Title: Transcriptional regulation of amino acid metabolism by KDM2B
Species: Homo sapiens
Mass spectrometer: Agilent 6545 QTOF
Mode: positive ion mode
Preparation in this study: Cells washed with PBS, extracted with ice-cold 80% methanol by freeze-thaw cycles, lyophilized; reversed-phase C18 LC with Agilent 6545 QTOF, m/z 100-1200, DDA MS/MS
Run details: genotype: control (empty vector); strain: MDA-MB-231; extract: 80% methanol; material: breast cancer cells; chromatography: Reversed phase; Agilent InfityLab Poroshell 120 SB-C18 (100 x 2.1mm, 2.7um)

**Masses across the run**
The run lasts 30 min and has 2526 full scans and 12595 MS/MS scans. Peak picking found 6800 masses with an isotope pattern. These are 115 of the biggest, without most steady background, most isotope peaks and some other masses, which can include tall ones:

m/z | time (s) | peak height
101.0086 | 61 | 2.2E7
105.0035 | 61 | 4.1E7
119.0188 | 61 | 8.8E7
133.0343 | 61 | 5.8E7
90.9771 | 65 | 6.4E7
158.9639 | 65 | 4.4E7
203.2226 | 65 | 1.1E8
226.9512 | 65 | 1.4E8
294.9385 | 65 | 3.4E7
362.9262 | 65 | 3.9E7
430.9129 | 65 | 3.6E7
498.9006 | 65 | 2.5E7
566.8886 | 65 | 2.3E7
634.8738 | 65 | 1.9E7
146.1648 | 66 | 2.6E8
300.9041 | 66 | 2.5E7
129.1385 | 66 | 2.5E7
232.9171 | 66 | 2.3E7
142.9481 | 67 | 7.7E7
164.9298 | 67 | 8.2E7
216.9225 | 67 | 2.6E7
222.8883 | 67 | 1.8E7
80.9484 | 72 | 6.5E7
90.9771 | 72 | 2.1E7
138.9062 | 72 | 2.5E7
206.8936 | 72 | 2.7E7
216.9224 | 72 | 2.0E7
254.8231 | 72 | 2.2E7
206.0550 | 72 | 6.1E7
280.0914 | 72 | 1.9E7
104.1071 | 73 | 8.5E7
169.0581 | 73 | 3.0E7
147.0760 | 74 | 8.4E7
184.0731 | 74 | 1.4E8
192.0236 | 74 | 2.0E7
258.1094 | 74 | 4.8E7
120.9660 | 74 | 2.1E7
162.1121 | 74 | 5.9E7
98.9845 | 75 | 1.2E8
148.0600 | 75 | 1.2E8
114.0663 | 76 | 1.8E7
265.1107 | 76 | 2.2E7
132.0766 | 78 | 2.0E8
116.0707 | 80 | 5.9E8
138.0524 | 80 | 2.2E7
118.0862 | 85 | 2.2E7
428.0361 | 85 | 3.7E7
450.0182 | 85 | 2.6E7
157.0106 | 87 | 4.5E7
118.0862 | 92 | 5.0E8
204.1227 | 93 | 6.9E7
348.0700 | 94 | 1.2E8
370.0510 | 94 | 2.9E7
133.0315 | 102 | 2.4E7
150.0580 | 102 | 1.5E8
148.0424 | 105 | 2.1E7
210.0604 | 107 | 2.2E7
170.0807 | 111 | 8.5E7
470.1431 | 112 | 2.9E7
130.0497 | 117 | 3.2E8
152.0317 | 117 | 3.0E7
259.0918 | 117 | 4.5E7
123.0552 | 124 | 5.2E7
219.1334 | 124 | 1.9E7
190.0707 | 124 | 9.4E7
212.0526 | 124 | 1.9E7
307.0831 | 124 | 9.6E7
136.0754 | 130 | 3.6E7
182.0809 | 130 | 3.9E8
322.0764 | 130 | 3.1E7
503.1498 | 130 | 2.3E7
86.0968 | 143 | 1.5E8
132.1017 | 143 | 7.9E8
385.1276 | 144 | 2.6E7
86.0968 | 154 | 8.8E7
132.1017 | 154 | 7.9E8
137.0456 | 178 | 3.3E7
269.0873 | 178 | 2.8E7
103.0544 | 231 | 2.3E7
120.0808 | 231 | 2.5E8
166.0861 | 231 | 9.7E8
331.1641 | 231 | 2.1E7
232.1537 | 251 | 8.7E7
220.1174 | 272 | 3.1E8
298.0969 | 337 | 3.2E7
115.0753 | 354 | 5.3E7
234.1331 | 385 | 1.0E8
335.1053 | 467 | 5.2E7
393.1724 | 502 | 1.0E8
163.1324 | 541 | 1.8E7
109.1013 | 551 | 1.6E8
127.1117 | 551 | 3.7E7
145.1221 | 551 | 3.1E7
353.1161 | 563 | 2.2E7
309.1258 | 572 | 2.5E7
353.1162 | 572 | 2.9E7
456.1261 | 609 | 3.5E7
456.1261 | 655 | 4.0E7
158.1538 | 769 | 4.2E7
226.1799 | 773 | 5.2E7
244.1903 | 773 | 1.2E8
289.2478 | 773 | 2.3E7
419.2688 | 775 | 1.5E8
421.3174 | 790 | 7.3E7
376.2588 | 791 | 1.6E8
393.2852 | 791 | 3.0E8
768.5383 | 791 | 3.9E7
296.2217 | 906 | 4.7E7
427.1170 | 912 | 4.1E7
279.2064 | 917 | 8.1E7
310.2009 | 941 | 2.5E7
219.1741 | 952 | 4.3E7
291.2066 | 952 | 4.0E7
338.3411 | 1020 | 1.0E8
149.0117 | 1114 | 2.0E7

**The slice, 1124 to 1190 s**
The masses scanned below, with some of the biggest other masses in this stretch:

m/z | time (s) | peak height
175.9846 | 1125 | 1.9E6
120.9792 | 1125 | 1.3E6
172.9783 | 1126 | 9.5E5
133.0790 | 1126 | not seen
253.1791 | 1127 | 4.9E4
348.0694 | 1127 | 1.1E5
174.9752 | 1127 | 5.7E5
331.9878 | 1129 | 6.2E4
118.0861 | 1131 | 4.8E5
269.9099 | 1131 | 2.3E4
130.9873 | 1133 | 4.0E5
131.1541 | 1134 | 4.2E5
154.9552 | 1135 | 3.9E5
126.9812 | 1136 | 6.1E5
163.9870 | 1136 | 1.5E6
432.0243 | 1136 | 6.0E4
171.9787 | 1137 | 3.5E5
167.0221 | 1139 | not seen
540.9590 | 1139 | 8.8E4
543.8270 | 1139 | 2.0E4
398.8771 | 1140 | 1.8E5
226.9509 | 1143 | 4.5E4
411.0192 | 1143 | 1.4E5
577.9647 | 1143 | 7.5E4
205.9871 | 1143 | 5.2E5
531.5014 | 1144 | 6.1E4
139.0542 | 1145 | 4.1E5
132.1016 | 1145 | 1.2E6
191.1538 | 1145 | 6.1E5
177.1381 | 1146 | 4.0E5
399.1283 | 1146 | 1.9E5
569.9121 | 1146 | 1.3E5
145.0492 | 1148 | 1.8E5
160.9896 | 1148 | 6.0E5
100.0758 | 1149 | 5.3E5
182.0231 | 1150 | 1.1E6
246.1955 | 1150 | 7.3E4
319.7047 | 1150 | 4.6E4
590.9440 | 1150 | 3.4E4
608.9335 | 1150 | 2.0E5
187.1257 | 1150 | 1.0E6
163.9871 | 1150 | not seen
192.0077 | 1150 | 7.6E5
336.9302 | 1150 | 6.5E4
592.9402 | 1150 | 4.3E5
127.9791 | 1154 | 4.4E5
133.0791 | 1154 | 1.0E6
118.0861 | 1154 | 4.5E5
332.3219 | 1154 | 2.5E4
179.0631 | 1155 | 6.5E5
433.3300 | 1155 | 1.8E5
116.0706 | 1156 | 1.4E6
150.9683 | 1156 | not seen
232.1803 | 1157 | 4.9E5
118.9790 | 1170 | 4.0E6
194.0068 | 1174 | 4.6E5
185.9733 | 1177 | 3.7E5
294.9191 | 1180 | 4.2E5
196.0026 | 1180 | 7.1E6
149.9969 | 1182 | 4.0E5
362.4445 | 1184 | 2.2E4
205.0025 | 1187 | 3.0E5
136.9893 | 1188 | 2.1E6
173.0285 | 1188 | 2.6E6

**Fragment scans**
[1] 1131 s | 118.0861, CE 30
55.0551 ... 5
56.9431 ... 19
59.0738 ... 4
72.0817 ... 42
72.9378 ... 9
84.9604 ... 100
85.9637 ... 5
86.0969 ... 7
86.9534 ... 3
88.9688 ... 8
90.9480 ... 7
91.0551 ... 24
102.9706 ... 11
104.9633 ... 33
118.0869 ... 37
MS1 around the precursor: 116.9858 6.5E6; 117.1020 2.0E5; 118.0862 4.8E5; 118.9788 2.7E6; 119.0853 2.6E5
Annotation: The ion is C5H12NO2+. Some main peaks are unassigned, so the spectrum may be mixed.

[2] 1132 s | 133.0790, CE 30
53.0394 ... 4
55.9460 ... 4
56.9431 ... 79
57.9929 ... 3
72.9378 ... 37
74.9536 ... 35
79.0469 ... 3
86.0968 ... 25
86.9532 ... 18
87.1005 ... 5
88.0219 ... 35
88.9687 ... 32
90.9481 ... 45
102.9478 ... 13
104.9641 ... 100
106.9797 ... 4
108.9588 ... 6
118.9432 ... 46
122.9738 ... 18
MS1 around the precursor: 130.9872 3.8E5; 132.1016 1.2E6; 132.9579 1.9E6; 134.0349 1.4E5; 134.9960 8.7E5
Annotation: Likely inorganic or metal-containing ion. Confidence 0.80.

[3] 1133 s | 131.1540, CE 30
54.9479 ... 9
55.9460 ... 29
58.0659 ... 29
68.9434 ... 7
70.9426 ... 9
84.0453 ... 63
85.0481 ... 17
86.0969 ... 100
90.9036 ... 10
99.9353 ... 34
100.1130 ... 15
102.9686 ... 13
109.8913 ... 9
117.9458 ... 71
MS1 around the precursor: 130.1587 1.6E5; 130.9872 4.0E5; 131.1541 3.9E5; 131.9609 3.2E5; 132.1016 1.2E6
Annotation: C7H19N2+; most likely C7H18N2 as [M+H]+. No structure assigned. Some main peaks are unassigned, so the spectrum may be mixed. The spectrum may be mixed.

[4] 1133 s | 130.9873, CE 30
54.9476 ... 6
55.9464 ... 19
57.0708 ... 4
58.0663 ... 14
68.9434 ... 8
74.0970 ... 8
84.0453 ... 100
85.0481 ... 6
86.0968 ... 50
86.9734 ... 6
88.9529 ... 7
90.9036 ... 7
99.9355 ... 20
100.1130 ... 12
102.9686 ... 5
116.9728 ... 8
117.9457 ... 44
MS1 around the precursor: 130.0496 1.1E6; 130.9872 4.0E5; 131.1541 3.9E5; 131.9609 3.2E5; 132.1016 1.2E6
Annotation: No formula scored well. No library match.

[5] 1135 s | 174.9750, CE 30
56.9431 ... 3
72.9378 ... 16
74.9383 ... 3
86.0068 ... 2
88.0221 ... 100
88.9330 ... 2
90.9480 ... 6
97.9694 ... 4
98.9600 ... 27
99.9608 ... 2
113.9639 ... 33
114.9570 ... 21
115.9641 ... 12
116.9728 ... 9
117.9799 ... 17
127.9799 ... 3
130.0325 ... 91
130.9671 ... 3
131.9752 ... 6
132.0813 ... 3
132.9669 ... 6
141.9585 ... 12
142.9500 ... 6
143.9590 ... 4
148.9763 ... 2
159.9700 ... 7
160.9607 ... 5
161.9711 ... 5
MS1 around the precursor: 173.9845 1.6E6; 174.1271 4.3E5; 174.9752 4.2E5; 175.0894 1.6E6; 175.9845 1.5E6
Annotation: Likely inorganic or metal-containing ion. Confidence 0.80. The spectrum may be mixed.

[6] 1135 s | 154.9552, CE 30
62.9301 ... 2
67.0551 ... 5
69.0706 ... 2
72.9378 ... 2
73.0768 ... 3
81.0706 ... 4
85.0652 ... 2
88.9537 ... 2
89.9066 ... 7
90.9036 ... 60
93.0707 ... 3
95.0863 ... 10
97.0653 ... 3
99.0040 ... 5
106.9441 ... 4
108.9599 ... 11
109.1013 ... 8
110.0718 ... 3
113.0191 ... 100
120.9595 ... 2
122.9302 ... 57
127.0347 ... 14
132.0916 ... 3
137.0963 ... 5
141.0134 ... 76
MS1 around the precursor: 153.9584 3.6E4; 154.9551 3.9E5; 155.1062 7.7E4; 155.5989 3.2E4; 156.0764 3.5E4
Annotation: Neutral losses: CH4O to 122.9302. No formula scored well. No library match.

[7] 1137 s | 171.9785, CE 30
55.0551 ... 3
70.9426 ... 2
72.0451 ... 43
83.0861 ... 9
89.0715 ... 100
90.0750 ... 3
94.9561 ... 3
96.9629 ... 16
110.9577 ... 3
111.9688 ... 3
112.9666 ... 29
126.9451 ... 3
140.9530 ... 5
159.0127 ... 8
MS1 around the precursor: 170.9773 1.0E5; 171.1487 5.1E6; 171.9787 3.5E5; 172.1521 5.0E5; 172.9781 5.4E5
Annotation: No formula scored well. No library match. The spectrum may be mixed.

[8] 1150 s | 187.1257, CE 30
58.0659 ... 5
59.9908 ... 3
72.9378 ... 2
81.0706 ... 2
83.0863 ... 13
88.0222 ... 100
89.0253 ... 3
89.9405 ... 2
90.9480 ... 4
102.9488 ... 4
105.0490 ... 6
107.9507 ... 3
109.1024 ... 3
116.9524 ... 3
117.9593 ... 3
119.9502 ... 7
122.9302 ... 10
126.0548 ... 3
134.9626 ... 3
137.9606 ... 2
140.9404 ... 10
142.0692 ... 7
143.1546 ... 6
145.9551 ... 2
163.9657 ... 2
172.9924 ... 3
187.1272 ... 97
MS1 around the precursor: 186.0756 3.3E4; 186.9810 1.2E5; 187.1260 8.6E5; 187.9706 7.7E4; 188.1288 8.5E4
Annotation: Tentatively 3-cyclohexyl-1,1-dimethylthiourea, CN(C)C(=S)NC1CCCCC1 (C9H18N2S, [M+H]+). Confidence 0.59.
Structure candidates for C9H18N2S [M+H]+, most likely first: 3-cyclohexyl-1,1-dimethylthiourea, CN(C)C(=S)NC1CCCCC1, p=0.59 | not listed, p=0.41
Fragment ions: 58.0659: C3H8N+ | 83.0863: C6H11+ | 88.0222: C3H6NS+ loss of C6H13N | 105.0490: C3H9N2S+ loss of C6H10 | 142.0692: C7H12NS+ loss of C2H7N | 143.1546: C8H19N2+ loss of CS | 187.1272: C9H19N2S+ precursor

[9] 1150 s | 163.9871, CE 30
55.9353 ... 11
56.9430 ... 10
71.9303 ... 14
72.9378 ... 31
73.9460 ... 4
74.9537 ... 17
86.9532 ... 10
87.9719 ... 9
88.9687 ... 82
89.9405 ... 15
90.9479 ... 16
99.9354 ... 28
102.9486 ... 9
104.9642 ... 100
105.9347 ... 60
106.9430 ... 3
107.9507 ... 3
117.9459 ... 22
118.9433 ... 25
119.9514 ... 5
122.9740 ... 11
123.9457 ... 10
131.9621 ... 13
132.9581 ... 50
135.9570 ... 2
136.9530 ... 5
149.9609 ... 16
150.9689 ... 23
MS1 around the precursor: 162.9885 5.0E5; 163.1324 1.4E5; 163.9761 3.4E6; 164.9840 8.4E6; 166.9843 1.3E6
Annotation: Likely inorganic or metal-containing ion. Confidence 0.80.

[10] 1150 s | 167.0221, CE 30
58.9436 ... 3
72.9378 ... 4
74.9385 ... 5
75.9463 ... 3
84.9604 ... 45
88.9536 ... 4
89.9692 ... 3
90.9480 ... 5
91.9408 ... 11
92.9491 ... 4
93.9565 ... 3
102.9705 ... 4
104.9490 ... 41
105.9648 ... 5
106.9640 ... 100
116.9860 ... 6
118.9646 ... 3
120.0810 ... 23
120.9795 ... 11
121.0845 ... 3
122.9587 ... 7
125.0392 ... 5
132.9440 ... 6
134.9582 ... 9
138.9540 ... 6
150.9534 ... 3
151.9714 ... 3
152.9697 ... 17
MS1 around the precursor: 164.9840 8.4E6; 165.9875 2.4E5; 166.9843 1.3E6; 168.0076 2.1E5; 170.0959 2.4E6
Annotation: Likely inorganic or metal-containing ion. Confidence 0.80.

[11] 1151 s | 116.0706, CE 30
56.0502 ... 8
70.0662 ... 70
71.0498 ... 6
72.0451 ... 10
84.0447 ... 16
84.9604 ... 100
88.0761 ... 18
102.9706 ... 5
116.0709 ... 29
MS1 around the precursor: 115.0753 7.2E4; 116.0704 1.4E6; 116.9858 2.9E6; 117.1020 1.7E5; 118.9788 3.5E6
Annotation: C5H10NO2+; most likely C5H9NO2 as [M+H]+. No structure assigned. Confidence 0.87.
Fragment ions: 56.0502: C3H6N+ loss of C2H4O2 | 70.0662: C4H8N+ loss of CH2O2 | 71.0498: C4H7O+ loss of CH3NO | 72.0451: C3H6NO+ loss of C2H4O | 84.0447: C4H6NO+ loss of CH4O | 88.0761: C4H10NO+ loss of CO | 116.0709: C5H10NO2+ precursor

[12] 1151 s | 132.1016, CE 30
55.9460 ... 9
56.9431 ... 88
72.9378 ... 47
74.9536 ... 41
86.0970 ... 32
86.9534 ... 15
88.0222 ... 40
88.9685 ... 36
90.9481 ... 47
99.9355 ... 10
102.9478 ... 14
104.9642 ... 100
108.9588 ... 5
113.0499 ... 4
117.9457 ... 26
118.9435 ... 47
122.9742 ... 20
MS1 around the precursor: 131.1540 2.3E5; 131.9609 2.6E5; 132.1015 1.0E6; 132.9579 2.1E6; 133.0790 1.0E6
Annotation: The ion is C6H14NO2+. Some main peaks are unassigned, so the spectrum may be mixed.

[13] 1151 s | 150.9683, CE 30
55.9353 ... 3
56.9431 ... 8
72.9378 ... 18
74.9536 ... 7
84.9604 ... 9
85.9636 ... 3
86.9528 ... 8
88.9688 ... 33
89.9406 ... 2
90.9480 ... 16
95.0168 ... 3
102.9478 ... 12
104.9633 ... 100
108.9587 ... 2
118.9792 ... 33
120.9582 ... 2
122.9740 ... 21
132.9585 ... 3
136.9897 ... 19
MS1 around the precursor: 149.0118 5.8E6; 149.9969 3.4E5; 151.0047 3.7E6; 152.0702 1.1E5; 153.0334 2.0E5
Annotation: Likely inorganic or metal-containing ion. Confidence 0.80.

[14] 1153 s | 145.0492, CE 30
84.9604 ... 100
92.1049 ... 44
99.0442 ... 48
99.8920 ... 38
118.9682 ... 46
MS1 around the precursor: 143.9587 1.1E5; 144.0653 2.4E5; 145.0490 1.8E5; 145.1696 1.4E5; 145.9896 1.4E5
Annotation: The ion is C6H9O4+. Some main peaks are unassigned, so the spectrum may be mixed.

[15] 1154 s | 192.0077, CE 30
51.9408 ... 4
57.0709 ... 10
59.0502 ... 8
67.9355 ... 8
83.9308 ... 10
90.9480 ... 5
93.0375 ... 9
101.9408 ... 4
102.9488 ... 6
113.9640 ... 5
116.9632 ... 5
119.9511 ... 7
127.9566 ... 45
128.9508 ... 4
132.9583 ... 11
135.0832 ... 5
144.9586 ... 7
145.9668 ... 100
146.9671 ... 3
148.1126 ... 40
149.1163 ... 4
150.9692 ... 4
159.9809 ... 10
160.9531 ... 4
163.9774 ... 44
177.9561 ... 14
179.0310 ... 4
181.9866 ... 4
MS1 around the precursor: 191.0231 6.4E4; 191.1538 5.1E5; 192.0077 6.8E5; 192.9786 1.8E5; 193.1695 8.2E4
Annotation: Likely inorganic or metal-containing ion. Confidence 0.80.

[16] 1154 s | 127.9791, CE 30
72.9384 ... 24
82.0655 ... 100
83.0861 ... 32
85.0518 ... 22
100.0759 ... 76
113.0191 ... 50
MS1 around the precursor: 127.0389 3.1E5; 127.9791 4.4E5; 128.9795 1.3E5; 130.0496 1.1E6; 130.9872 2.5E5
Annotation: Probably not a sample metabolite as such: iron adduct ion, FeC3H6NO+. This scan alone may not settle the call. Confidence 0.92.

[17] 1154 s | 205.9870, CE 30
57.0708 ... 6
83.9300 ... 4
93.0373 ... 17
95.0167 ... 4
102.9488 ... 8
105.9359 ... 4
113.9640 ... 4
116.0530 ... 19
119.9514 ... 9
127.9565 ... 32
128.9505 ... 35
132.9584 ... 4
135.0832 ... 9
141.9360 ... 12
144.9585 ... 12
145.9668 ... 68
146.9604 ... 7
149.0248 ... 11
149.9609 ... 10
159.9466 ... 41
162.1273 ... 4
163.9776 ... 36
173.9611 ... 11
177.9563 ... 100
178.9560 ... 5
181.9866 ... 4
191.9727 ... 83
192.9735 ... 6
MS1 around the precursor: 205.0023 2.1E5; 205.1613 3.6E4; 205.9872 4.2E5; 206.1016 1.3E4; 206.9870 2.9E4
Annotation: Likely inorganic or metal-containing ion. Confidence 0.80.

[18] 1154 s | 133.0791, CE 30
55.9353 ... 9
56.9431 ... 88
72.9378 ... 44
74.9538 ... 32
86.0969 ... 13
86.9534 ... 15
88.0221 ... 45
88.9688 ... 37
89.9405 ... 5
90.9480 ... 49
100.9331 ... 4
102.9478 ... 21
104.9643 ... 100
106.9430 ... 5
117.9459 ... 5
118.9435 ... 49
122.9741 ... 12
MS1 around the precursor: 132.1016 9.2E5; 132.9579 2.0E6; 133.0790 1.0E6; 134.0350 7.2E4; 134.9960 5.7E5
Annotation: Likely inorganic or metal-containing ion. Confidence 0.80. The spectrum may be mixed.

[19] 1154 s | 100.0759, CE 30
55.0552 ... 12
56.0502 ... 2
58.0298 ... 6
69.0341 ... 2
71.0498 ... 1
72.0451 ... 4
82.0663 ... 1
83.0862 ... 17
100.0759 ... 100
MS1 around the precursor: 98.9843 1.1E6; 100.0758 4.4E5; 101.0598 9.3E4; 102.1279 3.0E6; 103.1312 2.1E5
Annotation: Best ion formula, uncertain: C5H10NO+. Confidence 0.85.
Fragment ions: 55.0552: C4H7+ loss of CH3NO | 56.0502: C3H6N+ loss of C2H4O | 58.0298: C2H4NO+ loss of C3H6 | 69.0341: C4H5O+ loss of CH5N | 71.0498: C4H7O+ loss of CH3N | 72.0451: C3H6NO+ loss of C2H4 | 82.0663: C5H8N+ loss of H2O | 100.0759: C5H10NO+ precursor

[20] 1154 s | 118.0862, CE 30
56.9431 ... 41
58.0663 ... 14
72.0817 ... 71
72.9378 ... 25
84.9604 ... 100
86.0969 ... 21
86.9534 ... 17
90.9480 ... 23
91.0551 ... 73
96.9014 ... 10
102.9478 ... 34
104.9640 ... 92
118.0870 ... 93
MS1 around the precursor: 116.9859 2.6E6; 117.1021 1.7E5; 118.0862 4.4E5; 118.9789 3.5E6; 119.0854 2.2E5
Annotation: The ion is C5H12NO2+. Some main peaks are unassigned, so the spectrum may be mixed.

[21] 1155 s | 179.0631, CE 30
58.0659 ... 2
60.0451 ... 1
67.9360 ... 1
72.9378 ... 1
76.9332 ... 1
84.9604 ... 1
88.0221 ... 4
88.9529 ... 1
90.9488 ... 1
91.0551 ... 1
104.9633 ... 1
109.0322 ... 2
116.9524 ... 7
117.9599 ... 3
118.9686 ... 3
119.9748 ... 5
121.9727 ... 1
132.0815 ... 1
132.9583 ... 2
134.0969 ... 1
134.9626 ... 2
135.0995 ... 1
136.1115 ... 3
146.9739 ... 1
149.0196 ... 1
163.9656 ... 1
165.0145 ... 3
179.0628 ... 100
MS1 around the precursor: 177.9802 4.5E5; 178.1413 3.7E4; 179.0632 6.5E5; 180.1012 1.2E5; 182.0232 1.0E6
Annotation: By mass alone: 132.0815 C9H10N+, 91.0551 C7H7+. No formula scored well. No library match.

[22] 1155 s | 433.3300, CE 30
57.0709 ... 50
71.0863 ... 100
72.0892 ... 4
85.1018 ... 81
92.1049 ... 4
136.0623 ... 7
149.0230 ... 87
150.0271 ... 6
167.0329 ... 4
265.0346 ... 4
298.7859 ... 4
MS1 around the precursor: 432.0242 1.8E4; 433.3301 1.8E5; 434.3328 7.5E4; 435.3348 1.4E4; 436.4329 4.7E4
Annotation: C27H45O4+; most likely C27H44O4 as [M+H]+. No structure assigned. Confidence 0.92. Likely class: Benzene and substituted derivatives.
Structure candidates for C27H44O4 [M+H]+, most likely first: CC(C)CCCCCCCOC(=O)c1ccccc1C(=O)OCCCCCCC(C)C, p=0.14 | 2-O-decyl 1-O-nonyl benzene-1,2-dicarboxylate, CCCCCCCCCCOC(=O)c1ccccc1C(=O)OCCCCCCCCC, p=0.09 | not listed, p=0.77
Fragment ions: 57.0709: C4H9+ | 71.0863: C5H11+ | 85.1018: C6H13+ | 149.0230: C8H5O3+

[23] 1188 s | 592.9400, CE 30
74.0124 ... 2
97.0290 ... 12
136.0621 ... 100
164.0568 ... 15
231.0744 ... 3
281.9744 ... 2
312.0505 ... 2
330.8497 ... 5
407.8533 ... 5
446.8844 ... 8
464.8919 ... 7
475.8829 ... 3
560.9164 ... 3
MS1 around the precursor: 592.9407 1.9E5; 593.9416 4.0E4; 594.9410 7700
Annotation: By mass alone: 164.0568 C6H6N5O+, 136.0621 C5H6N5+, 97.0290 C5H5O2+. No formula scored well. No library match.

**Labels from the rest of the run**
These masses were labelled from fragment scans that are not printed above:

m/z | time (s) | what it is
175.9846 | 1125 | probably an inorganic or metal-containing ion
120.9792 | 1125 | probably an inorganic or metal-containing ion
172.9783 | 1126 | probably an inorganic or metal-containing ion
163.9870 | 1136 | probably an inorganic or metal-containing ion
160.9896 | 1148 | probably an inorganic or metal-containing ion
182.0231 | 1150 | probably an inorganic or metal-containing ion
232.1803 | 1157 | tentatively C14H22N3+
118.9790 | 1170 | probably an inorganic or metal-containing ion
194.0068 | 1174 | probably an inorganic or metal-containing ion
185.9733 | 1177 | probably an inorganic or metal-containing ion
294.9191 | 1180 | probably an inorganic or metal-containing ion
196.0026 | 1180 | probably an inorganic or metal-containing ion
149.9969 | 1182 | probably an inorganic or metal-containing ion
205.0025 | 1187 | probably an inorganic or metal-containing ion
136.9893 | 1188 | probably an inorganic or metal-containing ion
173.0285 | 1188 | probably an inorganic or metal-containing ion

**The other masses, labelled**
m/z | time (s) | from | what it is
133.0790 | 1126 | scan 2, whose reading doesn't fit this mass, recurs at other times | not assigned (perhaps background, or a peak's tail)
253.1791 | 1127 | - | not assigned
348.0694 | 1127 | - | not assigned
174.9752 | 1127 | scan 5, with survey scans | probably an isotope peak of 172.9783
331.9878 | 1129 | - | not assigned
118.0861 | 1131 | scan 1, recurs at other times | probably C5H12NO2+ (the spectrum may be mixed) (perhaps background, or a peak's tail)
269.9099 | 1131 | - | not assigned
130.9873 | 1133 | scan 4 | not assigned
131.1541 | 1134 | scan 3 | probably C7H18N2 [M+H]+ (the spectrum may be mixed)
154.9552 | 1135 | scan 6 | not assigned
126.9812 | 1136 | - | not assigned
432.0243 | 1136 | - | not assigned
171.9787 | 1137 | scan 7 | not assigned
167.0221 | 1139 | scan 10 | probably an inorganic or metal-containing ion (not in the survey scan, so doubtful)
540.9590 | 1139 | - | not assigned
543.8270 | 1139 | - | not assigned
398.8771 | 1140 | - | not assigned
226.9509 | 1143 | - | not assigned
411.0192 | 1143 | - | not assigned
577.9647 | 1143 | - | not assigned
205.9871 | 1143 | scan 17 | probably an inorganic or metal-containing ion
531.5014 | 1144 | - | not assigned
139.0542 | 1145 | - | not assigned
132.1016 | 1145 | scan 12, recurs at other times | probably C6H14NO2+ (the spectrum may be mixed) (perhaps background, or a peak's tail)
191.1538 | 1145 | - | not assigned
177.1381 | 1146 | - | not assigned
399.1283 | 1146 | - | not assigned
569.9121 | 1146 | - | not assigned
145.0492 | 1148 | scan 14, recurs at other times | probably C6H9O4+ (the spectrum may be mixed) (perhaps background, or a peak's tail)
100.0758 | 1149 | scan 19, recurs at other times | tentatively C5H10NO+ (perhaps background, or a peak's tail)
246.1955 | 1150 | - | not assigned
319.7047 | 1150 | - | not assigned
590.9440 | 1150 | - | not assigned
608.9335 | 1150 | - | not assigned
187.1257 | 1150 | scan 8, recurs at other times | tentatively 3-cyclohexyl-1,1-dimethylthiourea, C9H18N2S [M+H]+ (perhaps background, or a peak's tail)
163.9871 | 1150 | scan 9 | probably an inorganic or metal-containing ion (not in the survey scan, so doubtful)
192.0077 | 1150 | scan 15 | probably an inorganic or metal-containing ion
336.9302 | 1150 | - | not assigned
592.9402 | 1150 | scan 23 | not assigned
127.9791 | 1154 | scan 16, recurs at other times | probably an iron adduct ion (perhaps background, or a peak's tail)
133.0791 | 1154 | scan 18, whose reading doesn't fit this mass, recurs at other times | not assigned (perhaps background, or a peak's tail)
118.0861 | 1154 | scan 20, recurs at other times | probably C5H12NO2+ (the spectrum may be mixed) (perhaps background, or a peak's tail)
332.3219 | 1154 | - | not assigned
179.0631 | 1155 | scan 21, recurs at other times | not assigned (perhaps background, or a peak's tail)
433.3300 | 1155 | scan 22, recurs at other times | probably C27H44O4 [M+H]+ (perhaps background, or a peak's tail)
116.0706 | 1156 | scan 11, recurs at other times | probably C5H9NO2 [M+H]+ (perhaps background, or a peak's tail)
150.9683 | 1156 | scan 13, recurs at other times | probably an inorganic or metal-containing ion (not in the survey scan, so doubtful) (perhaps background, or a peak's tail)
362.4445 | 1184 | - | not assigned